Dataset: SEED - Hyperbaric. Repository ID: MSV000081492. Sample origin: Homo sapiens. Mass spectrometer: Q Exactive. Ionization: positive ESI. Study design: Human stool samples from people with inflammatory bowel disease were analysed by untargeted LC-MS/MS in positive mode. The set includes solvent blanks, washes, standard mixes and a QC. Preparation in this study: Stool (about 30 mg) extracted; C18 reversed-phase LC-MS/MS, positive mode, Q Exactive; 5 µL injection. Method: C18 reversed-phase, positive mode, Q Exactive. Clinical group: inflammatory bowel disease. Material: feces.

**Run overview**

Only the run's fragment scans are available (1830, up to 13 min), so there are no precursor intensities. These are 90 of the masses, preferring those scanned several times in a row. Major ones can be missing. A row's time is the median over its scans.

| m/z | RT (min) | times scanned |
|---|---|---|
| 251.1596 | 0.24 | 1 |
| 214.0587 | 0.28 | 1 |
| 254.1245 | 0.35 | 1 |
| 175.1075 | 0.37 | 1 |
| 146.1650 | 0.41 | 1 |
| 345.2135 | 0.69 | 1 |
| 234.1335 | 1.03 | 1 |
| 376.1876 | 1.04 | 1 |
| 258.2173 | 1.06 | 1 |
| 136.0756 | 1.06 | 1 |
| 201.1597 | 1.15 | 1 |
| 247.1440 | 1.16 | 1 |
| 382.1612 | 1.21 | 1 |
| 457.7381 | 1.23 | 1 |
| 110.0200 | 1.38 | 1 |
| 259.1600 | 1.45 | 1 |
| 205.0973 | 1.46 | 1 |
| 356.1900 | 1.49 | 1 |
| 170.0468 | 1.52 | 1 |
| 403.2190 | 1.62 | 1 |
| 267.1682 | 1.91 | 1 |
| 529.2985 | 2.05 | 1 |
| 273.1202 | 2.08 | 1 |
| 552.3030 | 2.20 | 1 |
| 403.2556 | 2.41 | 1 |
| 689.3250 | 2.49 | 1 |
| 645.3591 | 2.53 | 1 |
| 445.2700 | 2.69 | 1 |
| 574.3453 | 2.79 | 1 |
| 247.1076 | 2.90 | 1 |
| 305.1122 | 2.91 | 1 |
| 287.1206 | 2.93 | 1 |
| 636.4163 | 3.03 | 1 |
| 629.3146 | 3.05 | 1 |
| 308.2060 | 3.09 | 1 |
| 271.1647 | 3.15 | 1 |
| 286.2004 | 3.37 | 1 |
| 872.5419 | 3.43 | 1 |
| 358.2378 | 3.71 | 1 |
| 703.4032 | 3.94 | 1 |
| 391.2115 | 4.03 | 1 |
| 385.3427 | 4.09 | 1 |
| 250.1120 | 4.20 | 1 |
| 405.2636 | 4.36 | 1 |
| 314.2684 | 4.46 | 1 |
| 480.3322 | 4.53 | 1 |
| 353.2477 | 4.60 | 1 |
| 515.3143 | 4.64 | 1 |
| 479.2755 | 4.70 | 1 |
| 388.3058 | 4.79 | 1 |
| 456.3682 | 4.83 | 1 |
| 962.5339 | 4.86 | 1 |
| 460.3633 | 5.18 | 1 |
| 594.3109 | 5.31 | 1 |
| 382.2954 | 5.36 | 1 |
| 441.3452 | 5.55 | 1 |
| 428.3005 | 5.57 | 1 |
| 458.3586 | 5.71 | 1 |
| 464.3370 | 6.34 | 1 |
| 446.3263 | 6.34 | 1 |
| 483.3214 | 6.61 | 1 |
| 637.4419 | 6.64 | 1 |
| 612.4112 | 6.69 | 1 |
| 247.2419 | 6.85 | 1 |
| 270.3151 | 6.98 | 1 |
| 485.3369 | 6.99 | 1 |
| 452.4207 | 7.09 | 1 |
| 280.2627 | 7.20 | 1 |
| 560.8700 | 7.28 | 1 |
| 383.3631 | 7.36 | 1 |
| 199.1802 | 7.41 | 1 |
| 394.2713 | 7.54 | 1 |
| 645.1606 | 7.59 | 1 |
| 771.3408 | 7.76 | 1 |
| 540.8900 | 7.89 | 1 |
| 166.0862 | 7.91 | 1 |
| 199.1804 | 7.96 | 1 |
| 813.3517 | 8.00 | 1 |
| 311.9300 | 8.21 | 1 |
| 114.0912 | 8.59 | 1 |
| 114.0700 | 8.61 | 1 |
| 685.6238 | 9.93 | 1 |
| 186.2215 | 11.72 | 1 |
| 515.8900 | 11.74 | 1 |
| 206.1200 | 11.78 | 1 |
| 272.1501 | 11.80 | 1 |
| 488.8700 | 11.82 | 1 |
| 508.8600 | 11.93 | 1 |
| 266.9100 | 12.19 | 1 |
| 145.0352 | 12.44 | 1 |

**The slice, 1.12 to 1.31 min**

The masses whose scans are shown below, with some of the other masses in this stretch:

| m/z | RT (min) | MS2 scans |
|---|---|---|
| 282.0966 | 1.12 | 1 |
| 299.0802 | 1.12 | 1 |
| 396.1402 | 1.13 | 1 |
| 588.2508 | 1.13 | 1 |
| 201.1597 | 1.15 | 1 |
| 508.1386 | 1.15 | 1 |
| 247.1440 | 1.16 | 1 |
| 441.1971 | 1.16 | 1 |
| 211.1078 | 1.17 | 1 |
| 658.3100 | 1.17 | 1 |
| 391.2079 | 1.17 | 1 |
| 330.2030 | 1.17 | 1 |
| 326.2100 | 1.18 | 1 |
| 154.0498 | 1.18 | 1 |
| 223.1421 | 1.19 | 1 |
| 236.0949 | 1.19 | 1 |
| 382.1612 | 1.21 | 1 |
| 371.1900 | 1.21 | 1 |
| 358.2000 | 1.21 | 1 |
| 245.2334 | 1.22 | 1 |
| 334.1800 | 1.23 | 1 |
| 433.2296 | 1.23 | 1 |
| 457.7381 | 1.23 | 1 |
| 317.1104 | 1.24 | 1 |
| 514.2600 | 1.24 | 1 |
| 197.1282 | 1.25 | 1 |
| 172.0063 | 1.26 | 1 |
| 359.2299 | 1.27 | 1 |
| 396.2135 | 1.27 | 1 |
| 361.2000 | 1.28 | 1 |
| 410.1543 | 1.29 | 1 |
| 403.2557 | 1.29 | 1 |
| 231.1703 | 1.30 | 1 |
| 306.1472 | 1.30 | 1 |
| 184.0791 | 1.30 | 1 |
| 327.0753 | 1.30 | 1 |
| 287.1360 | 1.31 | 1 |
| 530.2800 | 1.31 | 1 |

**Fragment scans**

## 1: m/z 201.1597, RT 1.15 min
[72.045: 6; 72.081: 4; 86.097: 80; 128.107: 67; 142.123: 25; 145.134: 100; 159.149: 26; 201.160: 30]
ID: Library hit: CCC(=O)NCCCCCNC(C)=O; C10H20N2O2; [M+H]+. A positional isomer or stereoisomer could give the same spectrum.

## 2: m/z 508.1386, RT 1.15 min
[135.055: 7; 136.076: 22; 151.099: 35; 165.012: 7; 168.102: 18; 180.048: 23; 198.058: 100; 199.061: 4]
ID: Fragments: 198.058 C9H12NO2S+, 180.048 C9H10NOS+, 168.102 C9H14NO2+, 136.076 C8H10NO+. Ion formula probably C22H26N3O9S+.
Possible structures for C22H25N3O9S [M+H]+ (probability): COc1c(C)cnc(CS(=O)c2nc3ccc(OC4OC(C(=O)O)C(O)C(O)C4O)cc3[nH]2)c1C (in silico), p=0.14 | other, p=0.86

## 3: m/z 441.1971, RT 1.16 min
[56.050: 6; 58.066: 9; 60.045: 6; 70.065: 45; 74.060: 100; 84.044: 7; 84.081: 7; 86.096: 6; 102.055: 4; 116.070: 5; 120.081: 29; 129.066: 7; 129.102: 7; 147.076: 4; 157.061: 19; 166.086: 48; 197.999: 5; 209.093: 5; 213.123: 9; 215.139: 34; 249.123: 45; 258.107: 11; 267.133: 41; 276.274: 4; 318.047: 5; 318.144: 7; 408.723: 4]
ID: Fragments: 249.123 C13H17N2O3+, 166.086 C9H12NO2+, 74.060 C3H8NO+, 70.065 C4H8N+. Likely formula C19H28N4O8 ([M+H]+, ion C19H29N4O8+). Likely class: Polypeptides.
Possible structures for C19H28N4O8 [M+H]+ (probability): CC(O)C(NC(=O)C(CO)NC(=O)C(N)CO)C(=O)NC(Cc1ccccc1)C(=O)O (in silico), p=0.17 | other, p=0.83

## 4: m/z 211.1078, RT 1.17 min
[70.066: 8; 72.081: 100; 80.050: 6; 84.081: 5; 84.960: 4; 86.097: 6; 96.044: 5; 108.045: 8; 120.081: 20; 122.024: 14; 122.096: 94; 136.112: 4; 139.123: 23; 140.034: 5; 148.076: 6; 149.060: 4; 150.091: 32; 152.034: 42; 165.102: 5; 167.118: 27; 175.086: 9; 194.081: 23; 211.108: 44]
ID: Assigned product ions: 152.034 C7H6NO3+, 122.096 C8H12N+, 72.081 C4H10N+. Likely formula C10H14N2O3 ([M+H]+, ion C10H15N2O3+).
Possible structures for C10H14N2O3 [M+H]+ (probability): NCCCCn1c(C=O)ccc1C(=O)O (in silico), p=0.12 | other, p=0.88

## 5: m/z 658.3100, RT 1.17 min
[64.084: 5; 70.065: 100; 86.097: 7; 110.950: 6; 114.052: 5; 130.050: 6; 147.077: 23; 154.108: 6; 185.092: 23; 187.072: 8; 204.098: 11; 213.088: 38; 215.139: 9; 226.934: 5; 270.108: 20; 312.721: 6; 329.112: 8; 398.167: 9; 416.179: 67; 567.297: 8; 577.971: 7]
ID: Small ions: 147.077 C5H11N2O3+, 130.050 C5H8NO3+, 86.097 C5H12N+, 70.065 C4H8N+. Often a marker: 70.065 (proline immonium); isomers are possible. Formula: undetermined. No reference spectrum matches.

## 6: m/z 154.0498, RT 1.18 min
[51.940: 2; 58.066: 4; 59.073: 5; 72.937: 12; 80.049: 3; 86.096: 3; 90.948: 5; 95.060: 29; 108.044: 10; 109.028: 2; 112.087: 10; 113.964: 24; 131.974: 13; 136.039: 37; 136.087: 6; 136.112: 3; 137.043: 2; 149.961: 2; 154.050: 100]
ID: Neutral losses: H2O to 136.039, CH2O2 to 108.044. Assigned product ions: 136.039 C7H6NO2+, 108.044 C6H6NO+. Tentatively 5-Aminosalicylic acid, Nc1ccc(O)c(C(=O)O)c1 or a related isomer (C7H7NO3, [M+H]+).

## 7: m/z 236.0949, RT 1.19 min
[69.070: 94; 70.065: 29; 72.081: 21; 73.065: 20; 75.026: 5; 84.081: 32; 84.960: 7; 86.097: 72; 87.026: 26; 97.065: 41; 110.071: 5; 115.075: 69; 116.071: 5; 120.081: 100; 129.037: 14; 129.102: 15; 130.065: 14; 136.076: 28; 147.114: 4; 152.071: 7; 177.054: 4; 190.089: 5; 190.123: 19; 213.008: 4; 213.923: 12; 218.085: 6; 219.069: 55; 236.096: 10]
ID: Peaks explained: 120.081 C8H10N+, 115.075 C6H11O2+, 86.097 C5H12N+, 69.070 C5H9+. Likely formula C9H17NO4S ([M+H]+, ion C9H18NO4S+). Likely class: Carboxylic acids and derivatives.
Possible structures for C9H17NO4S [M+H]+ (probability): 6-(2-amino-2-carboxyethyl)sulfanylhexanoic acid, NC(CSCCCCCC(=O)O)C(=O)O, p=0.41 | CCCC(CC(=O)O)SCC(N)C(=O)O (in silico), p=0.03 | other, p=0.56

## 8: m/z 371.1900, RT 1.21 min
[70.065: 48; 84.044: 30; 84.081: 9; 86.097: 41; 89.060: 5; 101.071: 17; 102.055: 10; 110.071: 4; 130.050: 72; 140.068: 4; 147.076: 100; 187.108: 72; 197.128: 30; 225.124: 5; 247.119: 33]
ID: Small ions: 147.076 C5H11N2O3+, 130.050 C5H8NO3+, 86.097 C5H12N+, 84.044 C4H6NO+, 70.065 C4H8N+. Often a marker: 86.097 (leucine or isoleucine immonium), 84.044 (glutamate or glutamine fragment), 70.065 (proline immonium); isomers are possible. Formula: undetermined. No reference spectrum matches.

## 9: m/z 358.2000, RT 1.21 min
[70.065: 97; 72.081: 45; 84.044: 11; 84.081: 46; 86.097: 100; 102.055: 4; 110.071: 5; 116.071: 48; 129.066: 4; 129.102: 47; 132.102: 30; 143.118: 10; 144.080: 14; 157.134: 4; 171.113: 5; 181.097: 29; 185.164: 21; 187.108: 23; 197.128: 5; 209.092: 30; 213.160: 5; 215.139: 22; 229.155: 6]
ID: Small ions: 129.102 C6H13N2O+, 116.071 C5H10NO2+, 86.097 C5H12N+, 84.081 C5H10N+, 70.065 C4H8N+. Often a marker: 86.097 (leucine or isoleucine immonium), 84.081 (lysine or pipecolate immonium), 70.065 (proline immonium); isomers are possible. Formula: undetermined. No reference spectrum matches.

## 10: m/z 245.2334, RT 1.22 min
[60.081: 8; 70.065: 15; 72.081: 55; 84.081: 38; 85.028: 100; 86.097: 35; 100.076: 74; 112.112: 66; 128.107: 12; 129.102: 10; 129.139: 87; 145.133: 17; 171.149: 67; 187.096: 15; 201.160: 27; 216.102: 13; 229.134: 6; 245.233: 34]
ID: Likely N1-acetylspermine, CC(=O)NCCCNCCCCNCCCN (C12H28N4O, [M+H]+). Likely class: Carboxylic acids and derivatives.
Possible structures for C12H28N4O [M+H]+ (probability): N1-acetylspermine, CC(=O)NCCCNCCCCNCCCN, p=0.81 | CC(=O)NCCCCNCCCNCCCN, p=0.08 | other, p=0.11

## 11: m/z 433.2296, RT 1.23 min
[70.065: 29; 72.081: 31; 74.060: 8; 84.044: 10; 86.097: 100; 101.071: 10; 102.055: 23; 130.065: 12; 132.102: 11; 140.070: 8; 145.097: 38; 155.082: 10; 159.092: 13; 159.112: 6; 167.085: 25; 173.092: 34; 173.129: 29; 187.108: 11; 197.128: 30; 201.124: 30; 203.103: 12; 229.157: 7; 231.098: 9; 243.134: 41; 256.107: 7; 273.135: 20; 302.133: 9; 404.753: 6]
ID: Fragment formulas: 243.134 C11H19N2O4+, 173.092 C7H13N2O3+, 145.097 C6H13N2O2+, 86.097 C5H12N+. Likely formula C18H32N4O8 ([M+H]+, ion C18H33N4O8+).

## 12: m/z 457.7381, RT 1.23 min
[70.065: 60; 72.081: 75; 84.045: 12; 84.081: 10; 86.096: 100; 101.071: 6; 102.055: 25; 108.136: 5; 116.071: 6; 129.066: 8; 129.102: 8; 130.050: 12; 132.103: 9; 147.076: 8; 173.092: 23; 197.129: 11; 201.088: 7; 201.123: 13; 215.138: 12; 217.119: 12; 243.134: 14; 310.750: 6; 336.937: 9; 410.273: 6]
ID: Small ions: 173.092 C7H13N2O3+, 102.055 C4H8NO2+, 86.096 C5H12N+, 72.081 C4H10N+, 70.065 C4H8N+. Often a marker: 86.096 (leucine or isoleucine immonium), 70.065 (proline immonium); isomers are possible. Formula: undetermined. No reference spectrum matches.

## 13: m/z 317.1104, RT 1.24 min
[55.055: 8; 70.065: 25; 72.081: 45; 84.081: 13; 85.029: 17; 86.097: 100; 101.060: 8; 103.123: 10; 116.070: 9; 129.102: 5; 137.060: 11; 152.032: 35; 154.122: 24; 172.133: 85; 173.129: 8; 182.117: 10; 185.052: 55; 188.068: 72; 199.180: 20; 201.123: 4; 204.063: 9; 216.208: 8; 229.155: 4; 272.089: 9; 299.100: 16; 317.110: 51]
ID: Neutral losses: H2O to 299.100, C5H7NO3 to 188.068. Ion formula probably C14H18N2NaO5+. Likely class: Carboxylic acids and derivatives.
Possible structures for C14H18N2O5 [M+Na]+ (probability): 4-amino-4-[(1-carboxy-2-phenylethyl)carbamoyl]butanoic acid, NC(CCC(=O)O)C(=O)NC(Cc1ccccc1)C(=O)O, p=0.08 | Glutamylphenylalanine, NC(CCC(=O)NC(Cc1ccccc1)C(=O)O)C(=O)O, p=0.08 | CC(=O)NC(CO)C(=O)NC(Cc1ccccc1)C(=O)O, p=0.06 | other, p=0.78

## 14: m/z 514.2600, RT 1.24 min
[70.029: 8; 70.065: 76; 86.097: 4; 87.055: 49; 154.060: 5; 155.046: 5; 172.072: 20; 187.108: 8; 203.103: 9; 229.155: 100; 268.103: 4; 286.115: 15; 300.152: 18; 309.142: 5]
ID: Likely formula C21H35N7O8 ([M+H]+, ion C21H36N7O8+).

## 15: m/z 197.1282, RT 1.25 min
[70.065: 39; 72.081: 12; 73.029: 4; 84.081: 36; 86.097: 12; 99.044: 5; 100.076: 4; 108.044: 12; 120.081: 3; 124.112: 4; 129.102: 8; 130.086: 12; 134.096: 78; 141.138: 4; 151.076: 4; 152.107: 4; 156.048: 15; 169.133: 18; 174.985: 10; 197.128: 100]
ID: Neutral losses: CO to 169.133. Ion formula C10H17N2O2+; adduct and structure open. A better scan would help confirm this.
Possible structures (probability): alpha-Amino-1H-pyrrole-1-hexanoic acid, NC(CCCCn1cccc1)C(=O)O as [M+H]+, p=0.15 | N-Methylphenylalanine, CNC(Cc1ccccc1)C(=O)O as [M+NH4]+, p=0.04 | other, p=0.81

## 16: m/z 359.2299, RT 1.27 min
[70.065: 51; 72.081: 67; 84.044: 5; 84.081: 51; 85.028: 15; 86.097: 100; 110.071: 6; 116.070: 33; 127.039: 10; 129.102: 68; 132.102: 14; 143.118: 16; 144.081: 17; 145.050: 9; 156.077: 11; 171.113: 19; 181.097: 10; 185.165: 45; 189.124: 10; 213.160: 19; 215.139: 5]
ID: Likely formula C16H30N4O5 ([M+H]+, ion C16H31N4O5+). Likely class: Polypeptides.

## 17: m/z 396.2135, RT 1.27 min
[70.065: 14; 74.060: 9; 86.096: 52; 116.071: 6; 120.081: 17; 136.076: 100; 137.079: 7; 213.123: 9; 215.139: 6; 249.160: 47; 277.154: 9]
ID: Assigned product ions: 249.160 C14H21N2O2+, 136.076 C8H10NO+, 120.081 C8H10N+, 86.096 C5H12N+, 74.060 C3H8NO+, 70.065 C4H8N+. Tentatively Tyr-Leu-Thr, CC(C)CC(NC(=O)C(N)Cc1ccc(O)cc1)C(=O)NC(C(=O)O)C(C)O or a related isomer (C19H29N3O6, [M+H]+).

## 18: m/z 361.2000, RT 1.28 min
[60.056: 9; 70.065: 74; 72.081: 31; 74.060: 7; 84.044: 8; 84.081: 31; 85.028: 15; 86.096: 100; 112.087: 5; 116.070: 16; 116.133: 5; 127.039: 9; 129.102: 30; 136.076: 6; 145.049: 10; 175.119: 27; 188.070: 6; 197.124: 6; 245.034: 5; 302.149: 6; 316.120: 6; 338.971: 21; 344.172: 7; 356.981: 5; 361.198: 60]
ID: Ion formula probably C17H25N6O3+.
Possible structures for C17H24N6O3 [M+H]+ (probability): N=C(N)NCCCC(N)C(=O)NC(Cc1c[nH]c2ccccc12)C(=O)O, p=0.21 | tryptophylarginine, NC(N)=NCCCC(NC(=O)C(N)Cc1c[nH]c2ccccc12)C(=O)O, p=0.03 | other, p=0.76

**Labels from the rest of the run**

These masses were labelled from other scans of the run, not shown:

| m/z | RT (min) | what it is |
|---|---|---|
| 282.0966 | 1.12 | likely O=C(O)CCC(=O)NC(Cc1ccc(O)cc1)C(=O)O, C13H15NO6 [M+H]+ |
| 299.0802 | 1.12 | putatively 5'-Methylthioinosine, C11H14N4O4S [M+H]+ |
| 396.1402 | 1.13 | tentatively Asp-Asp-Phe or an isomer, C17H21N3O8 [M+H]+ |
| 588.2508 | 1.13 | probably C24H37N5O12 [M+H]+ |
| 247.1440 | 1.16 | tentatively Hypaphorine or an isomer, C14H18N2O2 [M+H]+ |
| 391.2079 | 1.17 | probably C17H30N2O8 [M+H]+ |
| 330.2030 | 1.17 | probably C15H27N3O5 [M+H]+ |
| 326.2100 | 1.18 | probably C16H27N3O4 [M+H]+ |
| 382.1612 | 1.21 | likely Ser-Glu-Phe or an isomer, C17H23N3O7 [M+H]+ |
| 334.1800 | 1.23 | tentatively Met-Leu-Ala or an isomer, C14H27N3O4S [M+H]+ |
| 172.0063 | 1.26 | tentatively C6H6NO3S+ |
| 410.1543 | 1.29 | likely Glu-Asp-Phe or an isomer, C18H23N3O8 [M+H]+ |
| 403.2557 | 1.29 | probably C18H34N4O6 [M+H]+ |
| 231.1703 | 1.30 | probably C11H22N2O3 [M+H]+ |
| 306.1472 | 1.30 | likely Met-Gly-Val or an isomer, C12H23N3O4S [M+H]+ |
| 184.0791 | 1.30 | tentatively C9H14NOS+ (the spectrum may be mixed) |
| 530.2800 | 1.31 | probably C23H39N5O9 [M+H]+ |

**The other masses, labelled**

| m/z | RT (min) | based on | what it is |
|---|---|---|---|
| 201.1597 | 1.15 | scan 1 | putatively CCC(=O)NCCCCCNC(C)=O, C10H20N2O2 [M+H]+ |
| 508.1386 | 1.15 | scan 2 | tentatively C22H26N3O9S+ |
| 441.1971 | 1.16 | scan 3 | probably C19H28N4O8 [M+H]+ |
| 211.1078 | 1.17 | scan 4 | probably C10H14N2O3 [M+H]+ |
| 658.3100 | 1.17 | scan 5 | no label |
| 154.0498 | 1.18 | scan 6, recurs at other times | tentatively 5-Aminosalicylic acid or an isomer, C7H7NO3 [M+H]+ (perhaps background, or a peak's tail) |
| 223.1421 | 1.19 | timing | probably [M+Na]+ of the molecule that gives 201.1597 (putatively CCC(=O)NCCCCCNC(C)=O) |
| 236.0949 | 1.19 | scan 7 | probably C9H17NO4S [M+H]+ |
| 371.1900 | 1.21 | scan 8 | no label |
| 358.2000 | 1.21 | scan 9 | no label |
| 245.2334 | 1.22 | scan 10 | likely N1-acetylspermine, C12H28N4O [M+H]+ |
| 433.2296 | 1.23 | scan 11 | probably C18H32N4O8 [M+H]+ |
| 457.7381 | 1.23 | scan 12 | no label |
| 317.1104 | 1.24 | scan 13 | tentatively C14H18N2NaO5+ |
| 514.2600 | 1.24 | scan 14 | probably C21H35N7O8 [M+H]+ |
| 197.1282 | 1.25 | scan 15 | probably C10H17N2O2+ |
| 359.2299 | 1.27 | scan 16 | probably C16H30N4O5 [M+H]+ |
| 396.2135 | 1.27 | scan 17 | tentatively Tyr-Leu-Thr or an isomer, C19H29N3O6 [M+H]+ |
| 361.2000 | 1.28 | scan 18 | tentatively C17H25N6O3+ |
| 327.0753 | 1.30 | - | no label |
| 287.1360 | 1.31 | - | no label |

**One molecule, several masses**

- At 1.15 min, 2 masses probably come from one molecule, putatively CCC(=O)NCCCCCNC(C)=O (C10H20N2O2): 201.1597 [M+H]+ and 223.1421 [M+Na]+.